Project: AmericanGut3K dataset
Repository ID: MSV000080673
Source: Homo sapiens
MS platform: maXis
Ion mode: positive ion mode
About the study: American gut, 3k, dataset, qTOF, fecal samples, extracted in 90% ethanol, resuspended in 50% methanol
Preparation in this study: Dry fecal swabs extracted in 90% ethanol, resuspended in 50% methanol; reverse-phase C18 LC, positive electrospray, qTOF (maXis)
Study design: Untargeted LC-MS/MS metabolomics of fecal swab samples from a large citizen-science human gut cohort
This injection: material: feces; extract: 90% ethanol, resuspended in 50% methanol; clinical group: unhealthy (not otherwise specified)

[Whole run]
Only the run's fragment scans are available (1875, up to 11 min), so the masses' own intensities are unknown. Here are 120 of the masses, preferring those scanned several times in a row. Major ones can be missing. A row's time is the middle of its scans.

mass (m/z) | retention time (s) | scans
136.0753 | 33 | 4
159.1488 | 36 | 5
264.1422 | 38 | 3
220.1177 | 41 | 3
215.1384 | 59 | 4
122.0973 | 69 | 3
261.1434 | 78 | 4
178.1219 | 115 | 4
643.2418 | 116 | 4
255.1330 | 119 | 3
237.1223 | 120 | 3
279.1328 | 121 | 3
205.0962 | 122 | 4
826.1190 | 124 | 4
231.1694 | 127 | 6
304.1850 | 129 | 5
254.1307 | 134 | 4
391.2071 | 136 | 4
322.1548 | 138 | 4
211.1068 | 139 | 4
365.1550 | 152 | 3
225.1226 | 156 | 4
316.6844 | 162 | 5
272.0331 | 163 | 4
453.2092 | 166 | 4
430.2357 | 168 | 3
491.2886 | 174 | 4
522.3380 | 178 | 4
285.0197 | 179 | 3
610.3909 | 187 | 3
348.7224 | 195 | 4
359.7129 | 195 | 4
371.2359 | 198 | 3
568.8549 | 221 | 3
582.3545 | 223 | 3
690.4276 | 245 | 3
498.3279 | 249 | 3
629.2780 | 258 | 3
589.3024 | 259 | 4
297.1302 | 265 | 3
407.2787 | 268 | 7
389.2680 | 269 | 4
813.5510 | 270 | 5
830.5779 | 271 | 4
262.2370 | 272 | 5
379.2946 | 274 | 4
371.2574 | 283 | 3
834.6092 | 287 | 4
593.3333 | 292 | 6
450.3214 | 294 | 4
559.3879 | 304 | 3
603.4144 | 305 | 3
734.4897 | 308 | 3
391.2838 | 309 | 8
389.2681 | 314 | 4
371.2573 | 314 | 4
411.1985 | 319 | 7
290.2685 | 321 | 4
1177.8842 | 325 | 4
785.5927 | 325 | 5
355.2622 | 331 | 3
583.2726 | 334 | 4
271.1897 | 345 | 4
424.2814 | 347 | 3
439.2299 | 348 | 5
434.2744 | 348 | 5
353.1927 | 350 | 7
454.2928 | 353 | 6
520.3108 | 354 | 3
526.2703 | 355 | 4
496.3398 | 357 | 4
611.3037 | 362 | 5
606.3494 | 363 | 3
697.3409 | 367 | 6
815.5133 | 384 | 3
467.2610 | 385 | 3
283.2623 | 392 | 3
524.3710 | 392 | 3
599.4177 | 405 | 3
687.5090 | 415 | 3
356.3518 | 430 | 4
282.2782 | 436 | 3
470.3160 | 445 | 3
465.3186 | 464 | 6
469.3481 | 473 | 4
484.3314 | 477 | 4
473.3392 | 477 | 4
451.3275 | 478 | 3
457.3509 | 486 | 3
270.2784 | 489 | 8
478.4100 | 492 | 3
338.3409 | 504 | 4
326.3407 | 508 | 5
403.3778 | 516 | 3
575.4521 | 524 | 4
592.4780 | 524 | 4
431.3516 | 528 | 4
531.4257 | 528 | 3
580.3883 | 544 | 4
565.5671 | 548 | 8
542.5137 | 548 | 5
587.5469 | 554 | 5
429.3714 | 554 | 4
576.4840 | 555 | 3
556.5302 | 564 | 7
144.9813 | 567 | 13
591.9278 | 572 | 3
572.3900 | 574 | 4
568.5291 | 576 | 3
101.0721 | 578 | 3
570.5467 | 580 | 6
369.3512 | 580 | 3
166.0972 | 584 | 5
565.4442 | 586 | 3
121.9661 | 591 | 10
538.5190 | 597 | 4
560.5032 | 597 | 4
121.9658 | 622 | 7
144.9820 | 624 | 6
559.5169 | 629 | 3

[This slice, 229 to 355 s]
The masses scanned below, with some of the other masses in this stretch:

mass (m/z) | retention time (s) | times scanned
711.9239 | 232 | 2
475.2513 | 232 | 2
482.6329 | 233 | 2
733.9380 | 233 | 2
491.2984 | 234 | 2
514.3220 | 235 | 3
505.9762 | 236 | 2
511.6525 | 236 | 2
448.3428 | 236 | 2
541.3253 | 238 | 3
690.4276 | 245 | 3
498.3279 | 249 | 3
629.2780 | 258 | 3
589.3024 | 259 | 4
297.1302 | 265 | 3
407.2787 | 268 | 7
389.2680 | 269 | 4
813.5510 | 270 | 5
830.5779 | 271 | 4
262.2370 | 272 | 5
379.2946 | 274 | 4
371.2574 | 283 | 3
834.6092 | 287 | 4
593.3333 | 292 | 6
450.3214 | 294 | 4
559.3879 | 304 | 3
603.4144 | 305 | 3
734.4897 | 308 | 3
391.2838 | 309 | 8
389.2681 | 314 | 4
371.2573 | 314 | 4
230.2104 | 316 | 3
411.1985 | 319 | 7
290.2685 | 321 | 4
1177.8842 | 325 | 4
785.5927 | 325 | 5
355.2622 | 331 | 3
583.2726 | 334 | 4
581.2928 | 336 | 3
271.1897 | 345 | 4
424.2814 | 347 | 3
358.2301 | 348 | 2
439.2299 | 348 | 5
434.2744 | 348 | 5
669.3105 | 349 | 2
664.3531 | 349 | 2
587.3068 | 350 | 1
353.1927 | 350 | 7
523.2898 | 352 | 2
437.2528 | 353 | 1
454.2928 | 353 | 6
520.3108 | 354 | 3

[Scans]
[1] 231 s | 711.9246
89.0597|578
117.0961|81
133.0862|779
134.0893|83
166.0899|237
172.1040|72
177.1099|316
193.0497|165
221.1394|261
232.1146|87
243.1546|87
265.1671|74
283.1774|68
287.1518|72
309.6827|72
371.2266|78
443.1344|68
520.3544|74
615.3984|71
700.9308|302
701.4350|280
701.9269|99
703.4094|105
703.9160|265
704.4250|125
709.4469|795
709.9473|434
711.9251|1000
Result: Low-mass fragments fit 133.0862 C6H13O3+, 89.0597 C4H9O2+. No confident formula. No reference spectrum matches.

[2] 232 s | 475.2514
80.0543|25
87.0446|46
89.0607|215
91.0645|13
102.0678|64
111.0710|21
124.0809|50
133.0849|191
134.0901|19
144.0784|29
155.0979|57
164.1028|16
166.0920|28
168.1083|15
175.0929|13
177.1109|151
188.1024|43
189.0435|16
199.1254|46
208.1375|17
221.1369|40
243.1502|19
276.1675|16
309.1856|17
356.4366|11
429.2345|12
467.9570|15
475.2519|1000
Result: C21H40NaO10+; most likely C21H40O10 as [M+Na]+. No structure assigned. Another ion of the same compound would help confirm this. Estimated probability 0.72.
Peaks: 475.2519 = C21H40NaO10+ (precursor) | 221.1369 = C10H21O5+ | 133.0849 = C6H13O3+ | 89.0607 = C4H9O2+ | 87.0446 = C4H7O2+

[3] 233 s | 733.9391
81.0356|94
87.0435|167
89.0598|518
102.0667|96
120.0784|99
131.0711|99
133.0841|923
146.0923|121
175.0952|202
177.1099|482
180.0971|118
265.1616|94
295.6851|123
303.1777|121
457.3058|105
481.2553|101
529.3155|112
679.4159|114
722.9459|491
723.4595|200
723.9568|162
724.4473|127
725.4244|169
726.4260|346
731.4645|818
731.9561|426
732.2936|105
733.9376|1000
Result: Low-mass fragments fit 89.0598 C4H9O2+, 87.0435 C4H7O2+. No confident formula. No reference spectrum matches.

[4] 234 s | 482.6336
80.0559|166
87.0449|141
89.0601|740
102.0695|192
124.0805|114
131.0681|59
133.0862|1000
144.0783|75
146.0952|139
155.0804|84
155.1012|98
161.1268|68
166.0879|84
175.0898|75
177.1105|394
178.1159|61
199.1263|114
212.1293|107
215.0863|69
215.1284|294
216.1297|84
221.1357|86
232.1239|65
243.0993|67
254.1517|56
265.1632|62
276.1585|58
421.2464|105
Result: Low-mass fragments fit 133.0862 C6H13O3+, 89.0601 C4H9O2+, 87.0449 C4H7O2+. No confident formula. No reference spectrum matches.

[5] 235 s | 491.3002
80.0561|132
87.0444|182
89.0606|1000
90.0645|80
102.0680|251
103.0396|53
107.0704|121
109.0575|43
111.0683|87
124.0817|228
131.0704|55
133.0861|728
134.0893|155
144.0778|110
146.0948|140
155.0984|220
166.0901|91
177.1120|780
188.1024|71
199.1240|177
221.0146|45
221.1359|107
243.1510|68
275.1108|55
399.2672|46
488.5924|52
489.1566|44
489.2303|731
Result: Best ion formula, uncertain: C28H43O7+. A better scan would help confirm this. Estimated probability 0.74.
Peaks: 275.1108 = C12H19O7+ | 131.0704 = C6H11O3+ | 107.0704 = C4H11O3+ | 103.0396 = C4H7O3+ | 87.0444 = C4H7O2+

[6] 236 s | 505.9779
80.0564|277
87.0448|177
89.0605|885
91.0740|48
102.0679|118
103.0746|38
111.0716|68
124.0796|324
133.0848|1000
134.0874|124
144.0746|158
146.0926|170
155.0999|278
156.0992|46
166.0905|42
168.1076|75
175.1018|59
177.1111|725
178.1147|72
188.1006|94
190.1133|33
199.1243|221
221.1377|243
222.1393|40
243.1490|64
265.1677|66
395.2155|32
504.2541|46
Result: Low-mass fragments fit 89.0605 C4H9O2+, 87.0448 C4H7O2+. No confident formula. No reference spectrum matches.

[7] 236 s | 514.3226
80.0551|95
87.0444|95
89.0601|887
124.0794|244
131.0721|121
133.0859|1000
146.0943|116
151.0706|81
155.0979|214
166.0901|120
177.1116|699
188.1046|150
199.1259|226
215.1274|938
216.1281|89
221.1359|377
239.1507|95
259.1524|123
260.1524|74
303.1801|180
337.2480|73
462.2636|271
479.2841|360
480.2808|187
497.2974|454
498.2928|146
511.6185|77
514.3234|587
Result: C23H48NO11+; most likely C23H44O11 as [M+NH4]+. No structure assigned. Estimated probability 0.90.
Peaks: 514.3234 = C23H48NO11+ (precursor) | 498.2928 = C22H44NO11+ | 497.2974 = C23H45O11+ | 480.2808 = C22H42NO10+ | 479.2841 = C23H43O10+ | 259.1524 = C13H23O5+ | 221.1359 = C10H21O5+ | 215.1274 = C11H19O4+ | 133.0859 = C6H13O3+ | 89.0601 = C4H9O2+ | 87.0444 = C4H7O2+
Structure candidates for C23H44O11 [M+NH4]+, most likely first: 18% O=C(O)CCCCCCCC(=O)OCCOCCOCCOCCOCCOCCOCCO (in silico) | 82% other

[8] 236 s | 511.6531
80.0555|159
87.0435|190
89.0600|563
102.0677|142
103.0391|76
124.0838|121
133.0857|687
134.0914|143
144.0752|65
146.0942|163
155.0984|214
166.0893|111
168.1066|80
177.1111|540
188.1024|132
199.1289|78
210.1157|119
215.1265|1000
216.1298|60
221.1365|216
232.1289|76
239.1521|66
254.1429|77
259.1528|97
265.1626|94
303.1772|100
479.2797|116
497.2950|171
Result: Low-mass fragments fit 144.0752 C5H10N3O2+, 103.0391 C4H7O3+, 89.0600 C4H9O2+, 87.0435 C4H7O2+. No confident formula. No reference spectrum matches.

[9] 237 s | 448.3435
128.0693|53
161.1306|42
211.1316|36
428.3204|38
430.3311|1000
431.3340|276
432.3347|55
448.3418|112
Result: The ion is C27H46NO4+. A better scan would help confirm this. Estimated probability 0.98.
Peaks: 448.3418 = C27H46NO4+ (precursor) | 430.3311 = C27H44NO3+ | 128.0693 = C6H10NO2+

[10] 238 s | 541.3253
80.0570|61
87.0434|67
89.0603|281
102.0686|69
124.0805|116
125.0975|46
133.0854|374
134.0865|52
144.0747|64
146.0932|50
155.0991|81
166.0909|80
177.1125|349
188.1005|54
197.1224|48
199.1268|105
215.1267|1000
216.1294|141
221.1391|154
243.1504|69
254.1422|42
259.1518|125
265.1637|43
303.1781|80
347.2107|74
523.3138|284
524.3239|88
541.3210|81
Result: C25H49O12+; most likely C25H48O12 as [M+H]+. No structure assigned. A better scan would help confirm this. Estimated probability 0.70.
Peaks: 541.3210 = C25H49O12+ (precursor) | 523.3138 = C25H47O11+ | 303.1781 = C15H27O6+ | 265.1637 = C12H25O6+ | 259.1518 = C13H23O5+ | 221.1391 = C10H21O5+ | 215.1267 = C11H19O4+ | 133.0854 = C6H13O3+ | 89.0603 = C4H9O2+ | 87.0434 = C4H7O2+
Structure candidates for C25H48O12 [M+H]+, most likely first: 12% O=C(O)CCCCCCCC(=O)OCCOCCOCCOCCOCCOCCOCCOCCO (in silico) | 88% other

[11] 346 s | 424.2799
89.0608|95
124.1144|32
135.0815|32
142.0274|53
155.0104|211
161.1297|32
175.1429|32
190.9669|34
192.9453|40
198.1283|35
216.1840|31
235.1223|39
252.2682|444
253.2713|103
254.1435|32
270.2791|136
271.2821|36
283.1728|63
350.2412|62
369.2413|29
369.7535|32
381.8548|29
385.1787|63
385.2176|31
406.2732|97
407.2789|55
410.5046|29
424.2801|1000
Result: Likely the lipid LPE O-15:1 (C20H42NO6P, [M+H]+). Estimated probability 0.75.
Peaks: 424.2801 = C20H43NO6P+ (precursor) | 406.2732 = C20H41NO5P+ | 270.2791 = C17H36NO+ | 252.2682 = C17H34N+ | 198.1283 = C14H16N+ | 155.0104 = C3H8O5P+

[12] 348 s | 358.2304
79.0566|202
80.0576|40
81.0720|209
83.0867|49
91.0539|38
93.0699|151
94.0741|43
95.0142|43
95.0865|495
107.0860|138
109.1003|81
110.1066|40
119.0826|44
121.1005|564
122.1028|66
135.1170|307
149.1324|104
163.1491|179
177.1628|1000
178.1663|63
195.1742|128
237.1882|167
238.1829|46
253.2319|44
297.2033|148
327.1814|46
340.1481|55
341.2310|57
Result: Low-mass fragments fit 149.1324 C11H17+, 135.1170 C10H15+, 121.1005 C9H13+, 107.0860 C8H11+, 95.0865 C7H11+, 93.0699 C7H9+. No confident formula. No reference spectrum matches.

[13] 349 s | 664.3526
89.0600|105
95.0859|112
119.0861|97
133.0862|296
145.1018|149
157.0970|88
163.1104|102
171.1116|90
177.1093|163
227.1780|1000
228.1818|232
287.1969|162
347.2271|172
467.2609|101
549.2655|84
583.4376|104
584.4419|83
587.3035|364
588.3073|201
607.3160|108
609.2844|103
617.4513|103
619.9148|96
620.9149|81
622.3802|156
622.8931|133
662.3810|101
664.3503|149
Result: Best ion formula, uncertain: C31H54NO14+. Another ion of the same compound would help confirm this. Estimated probability 0.79.
Peaks: 664.3503 = C31H54NO14+ (precursor) | 587.3035 = C29H47O12+ | 549.2655 = C29H41O10+ | 467.2609 = C25H39O8+ | 227.1780 = C17H23+ | 163.1104 = C11H15O+ | 145.1018 = C11H13+ | 133.0862 = C6H13O3+ | 119.0861 = C9H11+ | 95.0859 = C7H11+ | 89.0600 = C4H9O2+

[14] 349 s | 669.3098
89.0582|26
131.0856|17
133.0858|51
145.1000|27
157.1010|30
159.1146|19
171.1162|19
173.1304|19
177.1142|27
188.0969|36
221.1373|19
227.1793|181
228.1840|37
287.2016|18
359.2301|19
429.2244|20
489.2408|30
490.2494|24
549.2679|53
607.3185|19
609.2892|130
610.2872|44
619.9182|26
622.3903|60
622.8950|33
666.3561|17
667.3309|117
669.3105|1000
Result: Best ion formula, uncertain: C31H50NaO14+. A better scan would help confirm this. Estimated probability 0.81.
Peaks: 669.3105 = C31H50NaO14+ (precursor) | 489.2408 = C25H38NaO8+ | 429.2244 = C23H34NaO6+ | 287.2016 = C19H27O2+ | 227.1793 = C17H23+ | 221.1373 = C10H21O5+ | 171.1162 = C13H15+ | 157.1010 = C12H13+ | 145.1000 = C11H13+ | 133.0858 = C6H13O3+ | 131.0856 = C10H11+ | 89.0582 = C4H9O2+

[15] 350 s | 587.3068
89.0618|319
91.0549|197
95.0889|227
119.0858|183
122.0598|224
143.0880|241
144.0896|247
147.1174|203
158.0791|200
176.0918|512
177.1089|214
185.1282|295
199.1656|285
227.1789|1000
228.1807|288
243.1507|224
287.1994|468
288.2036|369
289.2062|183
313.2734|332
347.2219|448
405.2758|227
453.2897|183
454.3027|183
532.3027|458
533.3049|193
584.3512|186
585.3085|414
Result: Best ion formula, uncertain: C29H47O12+. A better scan would help confirm this. Much of the strong signal is not assigned to this ion.

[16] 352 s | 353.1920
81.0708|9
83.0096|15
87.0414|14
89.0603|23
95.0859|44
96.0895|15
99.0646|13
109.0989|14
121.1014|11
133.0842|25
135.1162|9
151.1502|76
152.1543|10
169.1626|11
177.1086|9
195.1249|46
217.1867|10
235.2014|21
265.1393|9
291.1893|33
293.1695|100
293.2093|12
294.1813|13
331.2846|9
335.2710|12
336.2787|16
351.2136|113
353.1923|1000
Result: Best ion formula, uncertain: C17H30NaO6+. A better scan would help confirm this.

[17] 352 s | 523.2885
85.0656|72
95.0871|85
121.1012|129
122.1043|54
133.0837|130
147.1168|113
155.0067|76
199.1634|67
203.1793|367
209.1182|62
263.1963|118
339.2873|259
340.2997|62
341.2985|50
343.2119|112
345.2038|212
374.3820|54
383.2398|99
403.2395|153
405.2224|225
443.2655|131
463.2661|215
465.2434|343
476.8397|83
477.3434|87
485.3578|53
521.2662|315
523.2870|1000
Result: Best ion formula, uncertain: C26H44NaO9+. A better scan would help confirm this. Estimated probability 0.73.
Peaks: 523.2870 = C26H44NaO9+ (precursor) | 463.2661 = C24H40NaO7+ | 443.2655 = C23H39O8+ | 405.2224 = C21H34NaO6+ | 345.2038 = C19H30NaO4+ | 343.2119 = C18H31O6+ | 263.1963 = C15H28NaO2+ | 209.1182 = C12H17O3+ | 203.1793 = C15H23+ | 147.1168 = C11H15+ | 121.1012 = C9H13+ | 85.0656 = C5H9O+

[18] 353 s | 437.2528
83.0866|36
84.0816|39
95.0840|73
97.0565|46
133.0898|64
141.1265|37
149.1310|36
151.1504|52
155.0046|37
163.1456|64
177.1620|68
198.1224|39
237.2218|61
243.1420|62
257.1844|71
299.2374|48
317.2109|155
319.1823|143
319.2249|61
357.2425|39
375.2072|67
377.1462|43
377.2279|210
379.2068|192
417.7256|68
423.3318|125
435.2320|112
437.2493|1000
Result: Low-mass fragments fit 84.0816 C5H10N+. No confident formula. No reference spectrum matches.

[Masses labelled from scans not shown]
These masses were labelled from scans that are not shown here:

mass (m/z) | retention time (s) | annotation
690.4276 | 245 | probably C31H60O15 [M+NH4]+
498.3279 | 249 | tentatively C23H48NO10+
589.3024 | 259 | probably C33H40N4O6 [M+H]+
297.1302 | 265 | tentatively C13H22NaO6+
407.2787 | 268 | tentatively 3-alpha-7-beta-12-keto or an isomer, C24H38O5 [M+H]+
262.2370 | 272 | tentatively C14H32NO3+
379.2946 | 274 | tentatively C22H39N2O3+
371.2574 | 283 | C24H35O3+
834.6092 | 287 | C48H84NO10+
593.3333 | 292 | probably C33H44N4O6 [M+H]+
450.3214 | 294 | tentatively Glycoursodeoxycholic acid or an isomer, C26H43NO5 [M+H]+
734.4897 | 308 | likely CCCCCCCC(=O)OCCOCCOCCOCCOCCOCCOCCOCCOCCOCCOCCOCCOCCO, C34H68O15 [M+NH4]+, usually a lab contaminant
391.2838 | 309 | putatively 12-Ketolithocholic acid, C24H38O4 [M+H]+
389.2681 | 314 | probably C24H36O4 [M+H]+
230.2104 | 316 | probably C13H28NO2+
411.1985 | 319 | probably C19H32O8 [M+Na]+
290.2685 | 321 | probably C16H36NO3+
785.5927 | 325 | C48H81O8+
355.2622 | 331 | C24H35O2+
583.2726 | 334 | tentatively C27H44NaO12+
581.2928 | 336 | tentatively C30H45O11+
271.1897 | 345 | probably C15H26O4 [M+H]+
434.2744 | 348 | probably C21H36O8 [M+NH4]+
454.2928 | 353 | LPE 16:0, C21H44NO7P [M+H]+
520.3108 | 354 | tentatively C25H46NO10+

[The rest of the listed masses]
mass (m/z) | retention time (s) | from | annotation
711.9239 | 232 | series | probably an ethoxylated polymer, one of a series with steps of C2H4O
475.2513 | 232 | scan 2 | probably C21H40O10 [M+Na]+
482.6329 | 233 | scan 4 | not assigned
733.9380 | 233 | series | probably an ethoxylated polymer, one of a series with steps of C2H4O
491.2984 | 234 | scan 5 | tentatively C28H43O7+, in a PEG-type series, so probably a contaminant
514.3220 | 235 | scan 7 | probably C23H44O11 [M+NH4]+
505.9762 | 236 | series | probably an ethoxylated polymer, one of a series with steps of C2H4O
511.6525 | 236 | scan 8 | not assigned
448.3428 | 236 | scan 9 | probably C27H46NO4+
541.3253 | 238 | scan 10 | probably C25H48O12 [M+H]+, in a PEG-type series, so probably a contaminant
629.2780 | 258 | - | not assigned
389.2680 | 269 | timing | probably [M+H-H2O]+ of the molecule that gives 407.2787 (tentatively 3-alpha-7-beta-12-keto or an isomer)
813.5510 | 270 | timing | probably [2M+H]+ of the molecule that gives 407.2787 (tentatively 3-alpha-7-beta-12-keto or an isomer)
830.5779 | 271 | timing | probably [2M+NH4]+ of the molecule that gives 407.2787 (tentatively 3-alpha-7-beta-12-keto or an isomer)
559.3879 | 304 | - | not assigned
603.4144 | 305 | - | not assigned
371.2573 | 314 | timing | probably [M+H-H2O]+ of the molecule that gives 389.2681 (C24H36O4)
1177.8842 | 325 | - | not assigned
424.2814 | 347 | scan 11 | likely LPE O-15:1, C20H42NO6P [M+H]+
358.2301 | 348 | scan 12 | not assigned
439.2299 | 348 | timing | probably [M+Na]+ of the molecule that gives 434.2744 (C21H36O8)
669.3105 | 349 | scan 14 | tentatively C31H50NaO14+
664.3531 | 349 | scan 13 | tentatively C31H54NO14+
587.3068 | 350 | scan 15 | tentatively C29H47O12+ (the spectrum may be mixed)
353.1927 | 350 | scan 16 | tentatively C17H30NaO6+
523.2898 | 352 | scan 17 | tentatively C26H44NaO9+
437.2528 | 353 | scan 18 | not assigned

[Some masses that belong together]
- At 268 s, 4 masses probably come from one molecule, tentatively 3-alpha-7-beta-12-keto or an isomer (C24H38O5): 407.2787 [M+H]+, 389.2680 [M+H-H2O]+, 813.5510 [2M+H]+ and 830.5779 [2M+NH4]+.
- At 314 s, 2 masses probably come from one molecule, C24H36O4: 389.2681 [M+H]+ and 371.2573 [M+H-H2O]+.
- At 348 s, 2 masses probably come from one molecule, C21H36O8: 434.2744 [M+NH4]+ and 439.2299 [M+Na]+.